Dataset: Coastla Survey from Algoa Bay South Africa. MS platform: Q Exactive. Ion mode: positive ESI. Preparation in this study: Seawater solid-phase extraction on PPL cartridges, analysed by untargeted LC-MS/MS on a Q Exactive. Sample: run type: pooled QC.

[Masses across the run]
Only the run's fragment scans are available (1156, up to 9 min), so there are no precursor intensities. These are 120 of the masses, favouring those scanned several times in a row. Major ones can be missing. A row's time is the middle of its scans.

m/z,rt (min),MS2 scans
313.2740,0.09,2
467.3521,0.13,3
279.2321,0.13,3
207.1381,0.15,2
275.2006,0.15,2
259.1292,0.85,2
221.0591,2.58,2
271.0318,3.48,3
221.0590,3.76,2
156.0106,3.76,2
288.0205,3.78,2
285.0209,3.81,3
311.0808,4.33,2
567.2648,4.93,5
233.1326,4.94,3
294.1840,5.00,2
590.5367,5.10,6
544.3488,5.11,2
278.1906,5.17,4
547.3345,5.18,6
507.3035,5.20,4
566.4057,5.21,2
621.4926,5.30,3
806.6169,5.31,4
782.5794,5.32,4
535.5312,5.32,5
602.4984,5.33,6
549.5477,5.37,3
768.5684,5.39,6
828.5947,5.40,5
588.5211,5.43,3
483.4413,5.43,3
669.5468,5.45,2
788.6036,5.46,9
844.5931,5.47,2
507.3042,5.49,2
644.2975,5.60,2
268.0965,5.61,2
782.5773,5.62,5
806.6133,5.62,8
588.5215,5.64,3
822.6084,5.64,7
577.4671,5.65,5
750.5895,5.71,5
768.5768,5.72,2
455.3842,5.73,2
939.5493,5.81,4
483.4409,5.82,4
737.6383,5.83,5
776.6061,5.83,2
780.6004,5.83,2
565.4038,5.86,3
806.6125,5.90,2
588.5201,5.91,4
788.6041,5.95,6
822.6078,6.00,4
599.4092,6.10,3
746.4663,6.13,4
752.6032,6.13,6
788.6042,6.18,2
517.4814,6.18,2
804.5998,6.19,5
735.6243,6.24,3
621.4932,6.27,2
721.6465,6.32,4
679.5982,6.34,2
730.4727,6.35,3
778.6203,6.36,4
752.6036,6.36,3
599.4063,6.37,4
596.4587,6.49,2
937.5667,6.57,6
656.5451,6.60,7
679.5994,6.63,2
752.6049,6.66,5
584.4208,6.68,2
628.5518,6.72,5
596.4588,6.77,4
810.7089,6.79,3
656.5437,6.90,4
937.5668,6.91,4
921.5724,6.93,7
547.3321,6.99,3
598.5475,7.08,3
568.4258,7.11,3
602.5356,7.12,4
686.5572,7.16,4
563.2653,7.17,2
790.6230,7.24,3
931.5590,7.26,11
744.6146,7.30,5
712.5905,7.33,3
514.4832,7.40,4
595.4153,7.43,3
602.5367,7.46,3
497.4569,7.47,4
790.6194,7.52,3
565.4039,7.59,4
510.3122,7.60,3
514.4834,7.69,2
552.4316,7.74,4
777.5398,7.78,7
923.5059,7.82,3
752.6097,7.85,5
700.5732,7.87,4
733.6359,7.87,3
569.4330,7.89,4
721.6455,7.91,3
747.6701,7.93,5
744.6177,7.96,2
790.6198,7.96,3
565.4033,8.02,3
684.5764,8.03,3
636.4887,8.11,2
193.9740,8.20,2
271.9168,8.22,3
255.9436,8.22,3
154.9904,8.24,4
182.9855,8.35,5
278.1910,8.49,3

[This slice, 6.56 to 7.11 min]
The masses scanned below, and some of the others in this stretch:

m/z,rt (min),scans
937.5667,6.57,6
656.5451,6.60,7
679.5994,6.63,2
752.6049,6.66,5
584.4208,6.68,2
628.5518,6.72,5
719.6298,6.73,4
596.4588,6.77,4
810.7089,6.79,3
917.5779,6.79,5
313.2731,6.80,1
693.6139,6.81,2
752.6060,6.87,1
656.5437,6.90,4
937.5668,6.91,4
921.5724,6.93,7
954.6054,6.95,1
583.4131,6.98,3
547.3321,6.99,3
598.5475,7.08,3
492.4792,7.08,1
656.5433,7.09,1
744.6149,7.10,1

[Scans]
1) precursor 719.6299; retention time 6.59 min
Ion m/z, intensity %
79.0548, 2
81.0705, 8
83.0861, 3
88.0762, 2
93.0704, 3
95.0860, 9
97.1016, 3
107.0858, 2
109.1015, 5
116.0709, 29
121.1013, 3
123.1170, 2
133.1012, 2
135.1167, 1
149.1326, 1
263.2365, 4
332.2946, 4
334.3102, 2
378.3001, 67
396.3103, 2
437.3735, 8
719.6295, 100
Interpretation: Best ion formula, uncertain: C44H83N2O5+. (p = 0.52).
Peak assignments:
719.6295: C44H83N2O5+ precursor
437.3735: C26H49N2O3+
378.3001: C23H40NO3+
332.2946: C22H38NO+
263.2365: C18H31O+
121.1013: C9H13+
116.0709: C5H10NO2+
109.1015: C8H13+
97.1016: C7H13+
95.0860: C7H11+
93.0704: C7H9+
83.0861: C6H11+
81.0705: C6H9+

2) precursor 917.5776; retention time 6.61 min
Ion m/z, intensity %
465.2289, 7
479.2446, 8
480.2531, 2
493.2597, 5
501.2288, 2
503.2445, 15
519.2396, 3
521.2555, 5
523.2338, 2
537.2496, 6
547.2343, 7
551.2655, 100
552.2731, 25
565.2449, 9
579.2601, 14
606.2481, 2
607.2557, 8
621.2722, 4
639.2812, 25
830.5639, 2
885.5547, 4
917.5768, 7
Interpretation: Best ion formula, uncertain: C56H77N4O7+. (p = 0.54).
Candidates for C56H76N4O7 [M+H]+, with the chance of each:
C=Cc1c(C)c2cc3nc(c4c5nc(cc6[nH]c(cc1[nH]2)c(C)c6CC)C(C)=C5C(=O)OC4(OC)C(=O)OC)C(CCC(=O)OCC=C(C)CCCC(C)CCCC(C)CCCC(C)C)C3C: 0.27
C=Cc1c2[nH]c(c1C)C=C1N=C(C(=C(O)C(=O)OC)C3=NC(=CC4=NC(=C2)C(C)=C4CC)C(C)=C3C(=O)OC)C(CCC(=O)OCC=C(C)CCCC(C)CCCC(C)CCCC(C)C)C1C: 0.04
not listed: 0.69
Peak assignments:
917.5768: C56H77N4O7+ precursor
639.2812: C36H39N4O7+
607.2557: C35H35N4O6+
579.2601: C34H35N4O5+
565.2449: C33H33N4O5+
551.2655: C33H35N4O4+
547.2343: C33H31N4O4+
537.2496: C32H33N4O4+

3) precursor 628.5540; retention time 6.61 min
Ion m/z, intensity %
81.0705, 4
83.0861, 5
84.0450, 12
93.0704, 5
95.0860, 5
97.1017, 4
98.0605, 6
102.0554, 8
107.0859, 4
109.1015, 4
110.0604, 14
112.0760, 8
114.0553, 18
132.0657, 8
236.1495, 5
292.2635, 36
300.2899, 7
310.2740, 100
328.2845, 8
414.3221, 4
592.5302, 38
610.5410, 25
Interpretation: Tentatively the lipid Cer 37:1;O5 (C37H73NO6, [M+H]+). (p = 0.78).
Peak assignments:
610.5410: C37H72NO5+
592.5302: C37H70NO4+
414.3221: C23H44NO5+
328.2845: C19H38NO3+
310.2740: C19H36NO2+
300.2899: C18H38NO2+
292.2635: C19H34NO+
236.1495: C10H22NO5+
132.0657: C5H10NO3+
114.0553: C5H8NO2+
112.0760: C6H10NO+
110.0604: C6H8NO+
102.0554: C4H8NO2+
98.0605: C5H8NO+
97.1017: C7H13+
95.0860: C7H11+
93.0704: C7H9+
84.0450: C4H6NO+
83.0861: C6H11+
81.0705: C6H9+

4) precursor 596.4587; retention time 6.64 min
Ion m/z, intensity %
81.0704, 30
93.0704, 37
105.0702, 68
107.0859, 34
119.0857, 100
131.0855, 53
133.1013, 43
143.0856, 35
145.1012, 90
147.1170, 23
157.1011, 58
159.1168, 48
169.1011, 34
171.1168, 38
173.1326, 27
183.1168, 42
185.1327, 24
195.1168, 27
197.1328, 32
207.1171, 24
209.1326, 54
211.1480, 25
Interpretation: Tentative formulas, best first: C38H63NO2P+, score 0.13. By mass alone: 173.1326 C13H17+, 171.1168 C13H15+, 169.1011 C13H13+, 159.1168 C12H15+, 157.1011 C12H13+, 147.1170 C11H15+, 145.1012 C11H13+, 143.0856 C11H11+, 133.1013 C10H13+, 131.0855 C10H11+, 119.0857 C9H11+, 107.0859 C8H11+, 105.0702 C8H9+, 93.0704 C7H9+, 81.0704 C6H9+.

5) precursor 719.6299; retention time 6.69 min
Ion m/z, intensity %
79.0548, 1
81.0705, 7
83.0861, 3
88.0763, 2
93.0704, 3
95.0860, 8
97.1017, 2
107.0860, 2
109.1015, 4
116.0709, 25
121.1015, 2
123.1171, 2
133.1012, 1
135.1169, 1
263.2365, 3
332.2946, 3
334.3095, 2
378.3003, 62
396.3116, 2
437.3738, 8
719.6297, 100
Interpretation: Best ion formula, uncertain: C44H83N2O5+. (p = 0.52).
Peak assignments:
719.6297: C44H83N2O5+ precursor
437.3738: C26H49N2O3+
378.3003: C23H40NO3+
332.2946: C22H38NO+
263.2365: C18H31O+
116.0709: C5H10NO2+
109.1015: C8H13+
95.0860: C7H11+
93.0704: C7H9+
83.0861: C6H11+
81.0705: C6H9+

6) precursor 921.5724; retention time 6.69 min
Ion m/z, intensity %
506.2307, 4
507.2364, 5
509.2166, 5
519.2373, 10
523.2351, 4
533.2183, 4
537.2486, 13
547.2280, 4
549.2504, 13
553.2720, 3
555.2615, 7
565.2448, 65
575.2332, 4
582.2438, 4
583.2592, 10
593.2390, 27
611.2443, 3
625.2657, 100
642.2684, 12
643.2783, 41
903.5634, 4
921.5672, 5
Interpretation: Best ion formula, uncertain: C55H77N4O8+. (p = 0.57).
Peak assignments:
921.5672: C55H77N4O8+ precursor
903.5634: C55H75N4O7+
643.2783: C35H39N4O8+
642.2684: C35H38N4O8+•
625.2657: C35H37N4O7+
593.2390: C34H33N4O6+
583.2592: C35H37NO7+•
565.2448: C33H33N4O5+
555.2615: C32H35N4O5+
507.2364: C30H35O7+

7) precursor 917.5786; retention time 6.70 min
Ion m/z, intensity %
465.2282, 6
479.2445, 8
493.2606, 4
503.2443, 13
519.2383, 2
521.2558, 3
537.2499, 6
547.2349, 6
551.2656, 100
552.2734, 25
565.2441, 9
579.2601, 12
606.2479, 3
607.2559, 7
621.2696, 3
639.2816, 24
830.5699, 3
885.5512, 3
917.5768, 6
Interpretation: Best ion formula, uncertain: C56H77N4O7+. (p = 0.54).
Candidates for C56H76N4O7 [M+H]+, with the chance of each:
C=Cc1c(C)c2cc3nc(c4c5nc(cc6[nH]c(cc1[nH]2)c(C)c6CC)C(C)=C5C(=O)OC4(OC)C(=O)OC)C(CCC(=O)OCC=C(C)CCCC(C)CCCC(C)CCCC(C)C)C3C: 0.27
C=Cc1c2[nH]c(c1C)C=C1N=C(C(=C(O)C(=O)OC)C3=NC(=CC4=NC(=C2)C(C)=C4CC)C(C)=C3C(=O)OC)C(CCC(=O)OCC=C(C)CCCC(C)CCCC(C)CCCC(C)C)C1C: 0.04
not listed: 0.69
Peak assignments:
917.5768: C56H77N4O7+ precursor
639.2816: C36H39N4O7+
607.2559: C35H35N4O6+
579.2601: C34H35N4O5+
565.2441: C33H33N4O5+
551.2656: C33H35N4O4+
547.2349: C33H31N4O4+
537.2499: C32H33N4O4+

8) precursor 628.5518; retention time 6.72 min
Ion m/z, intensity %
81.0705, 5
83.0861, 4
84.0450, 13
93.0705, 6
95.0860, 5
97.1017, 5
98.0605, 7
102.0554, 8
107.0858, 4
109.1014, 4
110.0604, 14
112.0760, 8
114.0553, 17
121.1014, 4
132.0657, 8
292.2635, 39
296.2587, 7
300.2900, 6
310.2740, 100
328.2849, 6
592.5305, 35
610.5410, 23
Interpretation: Tentatively the lipid Cer 37:1;O5 (C37H73NO6, [M+H]+). (p = 0.78).
Peak assignments:
610.5410: C37H72NO5+
592.5305: C37H70NO4+
328.2849: C19H38NO3+
310.2740: C19H36NO2+
300.2900: C18H38NO2+
296.2587: C18H34NO2+
292.2635: C19H34NO+
132.0657: C5H10NO3+
114.0553: C5H8NO2+
112.0760: C6H10NO+
110.0604: C6H8NO+
109.1014: C8H13+
102.0554: C4H8NO2+
98.0605: C5H8NO+
97.1017: C7H13+
95.0860: C7H11+
93.0705: C7H9+
84.0450: C4H6NO+
83.0861: C6H11+
81.0705: C6H9+

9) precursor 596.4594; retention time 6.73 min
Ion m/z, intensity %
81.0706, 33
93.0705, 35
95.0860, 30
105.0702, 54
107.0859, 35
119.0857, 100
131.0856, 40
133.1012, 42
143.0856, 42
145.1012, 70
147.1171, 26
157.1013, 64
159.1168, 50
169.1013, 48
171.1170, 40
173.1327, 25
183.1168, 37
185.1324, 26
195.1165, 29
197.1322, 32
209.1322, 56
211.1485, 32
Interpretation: Tentative formulas, best first: C38H63NO2P+, score 0.12. By mass alone: 173.1327 C13H17+, 171.1170 C13H15+, 169.1013 C13H13+, 159.1168 C12H15+, 157.1013 C12H13+, 147.1171 C11H15+, 145.1012 C11H13+, 143.0856 C11H11+, 133.1012 C10H13+, 131.0856 C10H11+, 119.0857 C9H11+, 107.0859 C8H11+, 105.0702 C8H9+, 95.0860 C7H11+, 93.0705 C7H9+, 81.0706 C6H9+.

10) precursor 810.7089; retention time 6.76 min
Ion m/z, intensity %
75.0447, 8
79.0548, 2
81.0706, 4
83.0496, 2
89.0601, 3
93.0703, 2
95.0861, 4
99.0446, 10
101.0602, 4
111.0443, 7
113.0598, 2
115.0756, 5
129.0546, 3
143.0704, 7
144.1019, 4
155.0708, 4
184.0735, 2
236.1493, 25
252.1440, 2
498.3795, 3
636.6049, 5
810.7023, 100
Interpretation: By mass alone: 155.0708 C8H11O3+, 143.0704 C7H11O3+, 115.0756 C6H11O2+, 113.0598 C6H9O2+, 111.0443 C6H7O2+, 101.0602 C5H9O2+, 99.0446 C5H7O2+, 95.0861 C7H11+, 93.0703 C7H9+, 89.0601 C4H9O2+, 83.0496 C5H7O+, 81.0706 C6H9+, 79.0548 C6H7+, 75.0447 C3H7O2+.

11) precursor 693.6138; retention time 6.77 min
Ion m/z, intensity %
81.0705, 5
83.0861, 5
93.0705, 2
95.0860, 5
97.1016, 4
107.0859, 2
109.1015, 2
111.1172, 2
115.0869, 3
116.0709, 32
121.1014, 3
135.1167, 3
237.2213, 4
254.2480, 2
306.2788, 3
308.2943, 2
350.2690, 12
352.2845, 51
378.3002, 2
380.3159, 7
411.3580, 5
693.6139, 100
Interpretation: Tentative formulas, best first: C42H81N2O5+, score 0.44. By mass alone: 135.1167 C10H15+, 121.1014 C9H13+, 116.0709 C5H10NO2+, 115.0869 C5H11N2O+, 97.1016 C7H13+, 95.0860 C7H11+, 83.0861 C6H11+, 81.0705 C6H9+.

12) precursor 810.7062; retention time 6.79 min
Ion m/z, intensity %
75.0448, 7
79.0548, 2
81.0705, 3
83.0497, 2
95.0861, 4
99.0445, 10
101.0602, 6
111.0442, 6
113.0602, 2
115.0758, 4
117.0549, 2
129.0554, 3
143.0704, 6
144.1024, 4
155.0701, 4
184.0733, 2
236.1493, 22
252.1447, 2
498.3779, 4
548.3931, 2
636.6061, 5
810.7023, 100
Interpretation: By mass alone: 144.1024 C7H14NO2+, 143.0704 C7H11O3+, 129.0554 C6H9O3+, 117.0549 C5H9O3+, 115.0758 C6H11O2+, 113.0602 C6H9O2+, 111.0442 C6H7O2+, 101.0602 C5H9O2+, 99.0445 C5H7O2+, 95.0861 C7H11+, 83.0497 C5H7O+, 81.0705 C6H9+, 79.0548 C6H7+, 75.0448 C3H7O2+.

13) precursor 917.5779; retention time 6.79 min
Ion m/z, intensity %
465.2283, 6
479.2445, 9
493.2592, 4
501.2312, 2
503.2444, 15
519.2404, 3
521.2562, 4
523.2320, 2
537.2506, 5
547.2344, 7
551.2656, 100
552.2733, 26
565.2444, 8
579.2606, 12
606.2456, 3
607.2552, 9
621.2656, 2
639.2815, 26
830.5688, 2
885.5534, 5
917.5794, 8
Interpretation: Best ion formula, uncertain: C56H77N4O7+. (p = 0.54).
Candidates for C56H76N4O7 [M+H]+, with the chance of each:
C=Cc1c(C)c2cc3nc(c4c5nc(cc6[nH]c(cc1[nH]2)c(C)c6CC)C(C)=C5C(=O)OC4(OC)C(=O)OC)C(CCC(=O)OCC=C(C)CCCC(C)CCCC(C)CCCC(C)C)C3C: 0.27
C=Cc1c2[nH]c(c1C)C=C1N=C(C(=C(O)C(=O)OC)C3=NC(=CC4=NC(=C2)C(C)=C4CC)C(C)=C3C(=O)OC)C(CCC(=O)OCC=C(C)CCCC(C)CCCC(C)CCCC(C)C)C1C: 0.04
not listed: 0.69
Peak assignments:
917.5794: C56H77N4O7+ precursor
885.5534: C55H73N4O6+
639.2815: C36H39N4O7+
607.2552: C35H35N4O6+
579.2606: C34H35N4O5+
565.2444: C33H33N4O5+
551.2656: C33H35N4O4+
547.2344: C33H31N4O4+
537.2506: C32H33N4O4+

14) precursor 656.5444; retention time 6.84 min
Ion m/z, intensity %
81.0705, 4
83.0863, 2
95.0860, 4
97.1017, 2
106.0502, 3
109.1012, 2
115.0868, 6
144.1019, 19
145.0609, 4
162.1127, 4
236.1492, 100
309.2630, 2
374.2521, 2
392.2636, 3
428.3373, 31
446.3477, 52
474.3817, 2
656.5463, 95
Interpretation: DGTS or DGTA betaine lipid; DGTS 28:0; C38H73NO7; [M+H]+. Only the total of carbons and double bonds is known.
Peak assignments:
656.5463: C38H74NO7+ precursor
446.3477: C24H48NO6+
428.3373: C24H46NO5+
236.1492: C10H22NO5+
144.1019: C7H14NO2+

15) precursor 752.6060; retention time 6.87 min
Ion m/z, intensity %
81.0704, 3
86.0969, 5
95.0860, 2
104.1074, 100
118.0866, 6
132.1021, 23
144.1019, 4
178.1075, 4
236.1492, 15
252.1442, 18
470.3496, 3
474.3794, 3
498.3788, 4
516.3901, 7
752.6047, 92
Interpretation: Best ion formula, uncertain: C44H82NO8+.
Peak assignments:
752.6047: C44H82NO8+ precursor
516.3901: C28H54NO7+
498.3788: C28H52NO6+
252.1442: C10H22NO6+
236.1492: C10H22NO5+
178.1075: C7H16NO4+
132.1021: C6H14NO2+
118.0866: C5H12NO2+
104.1074: C5H14NO+
86.0969: C5H12N+

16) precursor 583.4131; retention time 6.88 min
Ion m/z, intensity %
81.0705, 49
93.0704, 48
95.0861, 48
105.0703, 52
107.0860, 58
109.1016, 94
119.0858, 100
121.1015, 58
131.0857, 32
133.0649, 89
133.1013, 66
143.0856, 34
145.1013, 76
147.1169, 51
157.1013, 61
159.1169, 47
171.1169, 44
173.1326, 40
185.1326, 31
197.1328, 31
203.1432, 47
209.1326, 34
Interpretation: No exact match. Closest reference: Astaxanthin, CC(C=CC=C(C)C=CC1C(C)C(=O)C(=O)CC1(C)C)=CC=CC=C(C)C=CC=C(C)C=CC1C(C)C(=O)C(=O)CC1(C)C ([M+H]+ 597.3938), shifted by -13.9793 (+H2 -O). That gives C40H54O3 ([M+H]+). Most simply a carbonyl reduced to CH2, position undetermined. The formula is firmer than the structure.
Peak assignments:
209.1326: C16H17+
197.1328: C15H17+
185.1326: C14H17+
173.1326: C13H17+
171.1169: C13H15+
159.1169: C12H15+
157.1013: C12H13+
147.1169: C11H15+
145.1013: C11H13+
143.0856: C11H11+
133.1013: C10H13+
133.0649: C9H9O+
131.0857: C10H11+
121.1015: C9H13+
119.0858: C9H11+
109.1016: C8H13+
107.0860: C8H11+
105.0703: C8H9+
95.0861: C7H11+
93.0704: C7H9+
81.0705: C6H9+

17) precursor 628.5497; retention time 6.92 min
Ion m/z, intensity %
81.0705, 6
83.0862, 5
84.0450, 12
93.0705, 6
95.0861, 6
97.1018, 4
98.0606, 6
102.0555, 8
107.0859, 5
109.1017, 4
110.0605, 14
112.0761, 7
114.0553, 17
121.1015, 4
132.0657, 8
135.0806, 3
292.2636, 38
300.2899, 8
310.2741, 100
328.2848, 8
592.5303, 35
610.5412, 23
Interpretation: The ion is C37H74NO6+. (p = 0.99).
Peak assignments:
610.5412: C37H72NO5+
592.5303: C37H70NO4+
328.2848: C19H38NO3+
310.2741: C19H36NO2+
300.2899: C18H38NO2+
292.2636: C19H34NO+
132.0657: C5H10NO3+
114.0553: C5H8NO2+
112.0761: C6H10NO+
110.0605: C6H8NO+
107.0859: C8H11+
102.0555: C4H8NO2+
98.0606: C5H8NO+
95.0861: C7H11+
93.0705: C7H9+
84.0450: C4H6NO+
83.0862: C6H11+
81.0705: C6H9+

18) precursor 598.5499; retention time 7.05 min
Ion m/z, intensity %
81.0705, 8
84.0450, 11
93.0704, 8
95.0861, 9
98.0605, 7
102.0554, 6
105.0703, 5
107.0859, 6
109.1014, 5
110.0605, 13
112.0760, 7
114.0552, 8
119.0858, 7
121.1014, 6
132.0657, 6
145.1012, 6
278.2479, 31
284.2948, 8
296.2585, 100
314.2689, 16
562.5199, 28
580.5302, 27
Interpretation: By mass alone: 145.1012 C11H13+, 132.0657 C5H10NO3+, 121.1014 C9H13+, 119.0858 C9H11+, 114.0552 C5H8NO2+, 112.0760 C6H10NO+, 110.0605 C6H8NO+, 107.0859 C8H11+, 102.0554 C4H8NO2+, 98.0605 C5H8NO+, 95.0861 C7H11+, 93.0704 C7H9+, 84.0450 C4H6NO+, 81.0705 C6H9+.

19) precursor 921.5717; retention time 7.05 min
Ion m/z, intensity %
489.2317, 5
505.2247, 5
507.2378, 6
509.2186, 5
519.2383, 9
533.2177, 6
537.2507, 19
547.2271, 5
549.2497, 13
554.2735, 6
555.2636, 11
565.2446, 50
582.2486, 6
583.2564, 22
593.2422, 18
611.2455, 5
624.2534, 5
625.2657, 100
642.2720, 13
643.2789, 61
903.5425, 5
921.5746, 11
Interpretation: Best ion formula, uncertain: C55H77N4O8+. (p = 0.57).
Peak assignments:
921.5746: C55H77N4O8+ precursor
643.2789: C35H39N4O8+
642.2720: C35H38N4O8+•
625.2657: C35H37N4O7+
593.2422: C34H33N4O6+
583.2564: C33H35N4O6+
582.2486: C35H36NO7+
565.2446: C33H33N4O5+
555.2636: C32H35N4O5+
554.2735: C31H40NO8+
489.2317: C36H29N2+

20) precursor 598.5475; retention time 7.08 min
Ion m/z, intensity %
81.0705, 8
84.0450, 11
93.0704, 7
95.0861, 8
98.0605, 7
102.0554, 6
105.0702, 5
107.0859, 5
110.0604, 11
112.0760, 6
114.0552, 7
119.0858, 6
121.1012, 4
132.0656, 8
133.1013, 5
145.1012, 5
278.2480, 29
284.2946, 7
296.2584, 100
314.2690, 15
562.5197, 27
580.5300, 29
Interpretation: By mass alone: 132.0656 C5H10NO3+, 119.0858 C9H11+, 114.0552 C5H8NO2+, 112.0760 C6H10NO+, 110.0604 C6H8NO+, 102.0554 C4H8NO2+, 98.0605 C5H8NO+, 95.0861 C7H11+, 93.0704 C7H9+, 84.0450 C4H6NO+, 81.0705 C6H9+.

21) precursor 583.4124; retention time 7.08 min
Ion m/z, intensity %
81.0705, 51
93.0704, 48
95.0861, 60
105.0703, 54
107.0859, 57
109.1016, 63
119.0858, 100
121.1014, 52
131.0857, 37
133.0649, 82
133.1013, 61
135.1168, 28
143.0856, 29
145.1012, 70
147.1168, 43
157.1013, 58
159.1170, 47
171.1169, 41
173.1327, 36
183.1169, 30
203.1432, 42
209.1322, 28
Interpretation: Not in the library, but it fragments like Astaxanthin (CC(C=CC=C(C)C=CC1C(C)C(=O)C(=O)CC1(C)C)=CC=CC=C(C)C=CC=C(C)C=CC1C(C)C(=O)C(=O)CC1(C)C) offset by -13.9793 = +H2 -O. So [M+H]+ of C40H54O3. Suggests a carbonyl reduced to CH2. Treat the relationship as a lead only.
Peak assignments:
209.1322: C16H17+
183.1169: C14H15+
173.1327: C13H17+
171.1169: C13H15+
159.1170: C12H15+
157.1013: C12H13+
147.1168: C11H15+
145.1012: C11H13+
143.0856: C11H11+
135.1168: C10H15+
133.1013: C10H13+
133.0649: C9H9O+
131.0857: C10H11+
121.1014: C9H13+
119.0858: C9H11+
109.1016: C8H13+
107.0859: C8H11+
105.0703: C8H9+
95.0861: C7H11+
93.0704: C7H9+
81.0705: C6H9+

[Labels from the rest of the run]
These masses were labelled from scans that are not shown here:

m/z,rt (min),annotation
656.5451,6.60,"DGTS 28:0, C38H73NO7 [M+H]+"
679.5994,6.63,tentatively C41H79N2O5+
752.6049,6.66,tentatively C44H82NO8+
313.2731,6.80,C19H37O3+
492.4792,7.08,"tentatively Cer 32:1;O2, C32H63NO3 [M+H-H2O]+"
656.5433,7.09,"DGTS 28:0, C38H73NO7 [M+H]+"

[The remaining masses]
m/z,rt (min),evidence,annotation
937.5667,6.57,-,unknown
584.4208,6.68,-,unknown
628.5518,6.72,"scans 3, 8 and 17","tentatively Cer 37:1;O5, C37H73NO6 [M+H]+"
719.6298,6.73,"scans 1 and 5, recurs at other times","tentatively C44H83N2O5+ (perhaps background, or a peak's tail)"
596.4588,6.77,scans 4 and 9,unknown
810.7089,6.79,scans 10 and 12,unknown
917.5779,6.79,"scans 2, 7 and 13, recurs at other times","tentatively C56H77N4O7+ (perhaps background, or a peak's tail)"
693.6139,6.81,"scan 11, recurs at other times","unknown (perhaps background, or a peak's tail)"
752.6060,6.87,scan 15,tentatively C44H82NO8+
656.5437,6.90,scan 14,"DGTS 28:0, C38H73NO7 [M+H]+"
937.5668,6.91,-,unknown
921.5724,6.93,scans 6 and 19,tentatively C55H77N4O8+
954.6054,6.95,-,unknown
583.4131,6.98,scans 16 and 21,probably C40H54O3 [M+H]+
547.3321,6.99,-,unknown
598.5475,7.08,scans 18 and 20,unknown
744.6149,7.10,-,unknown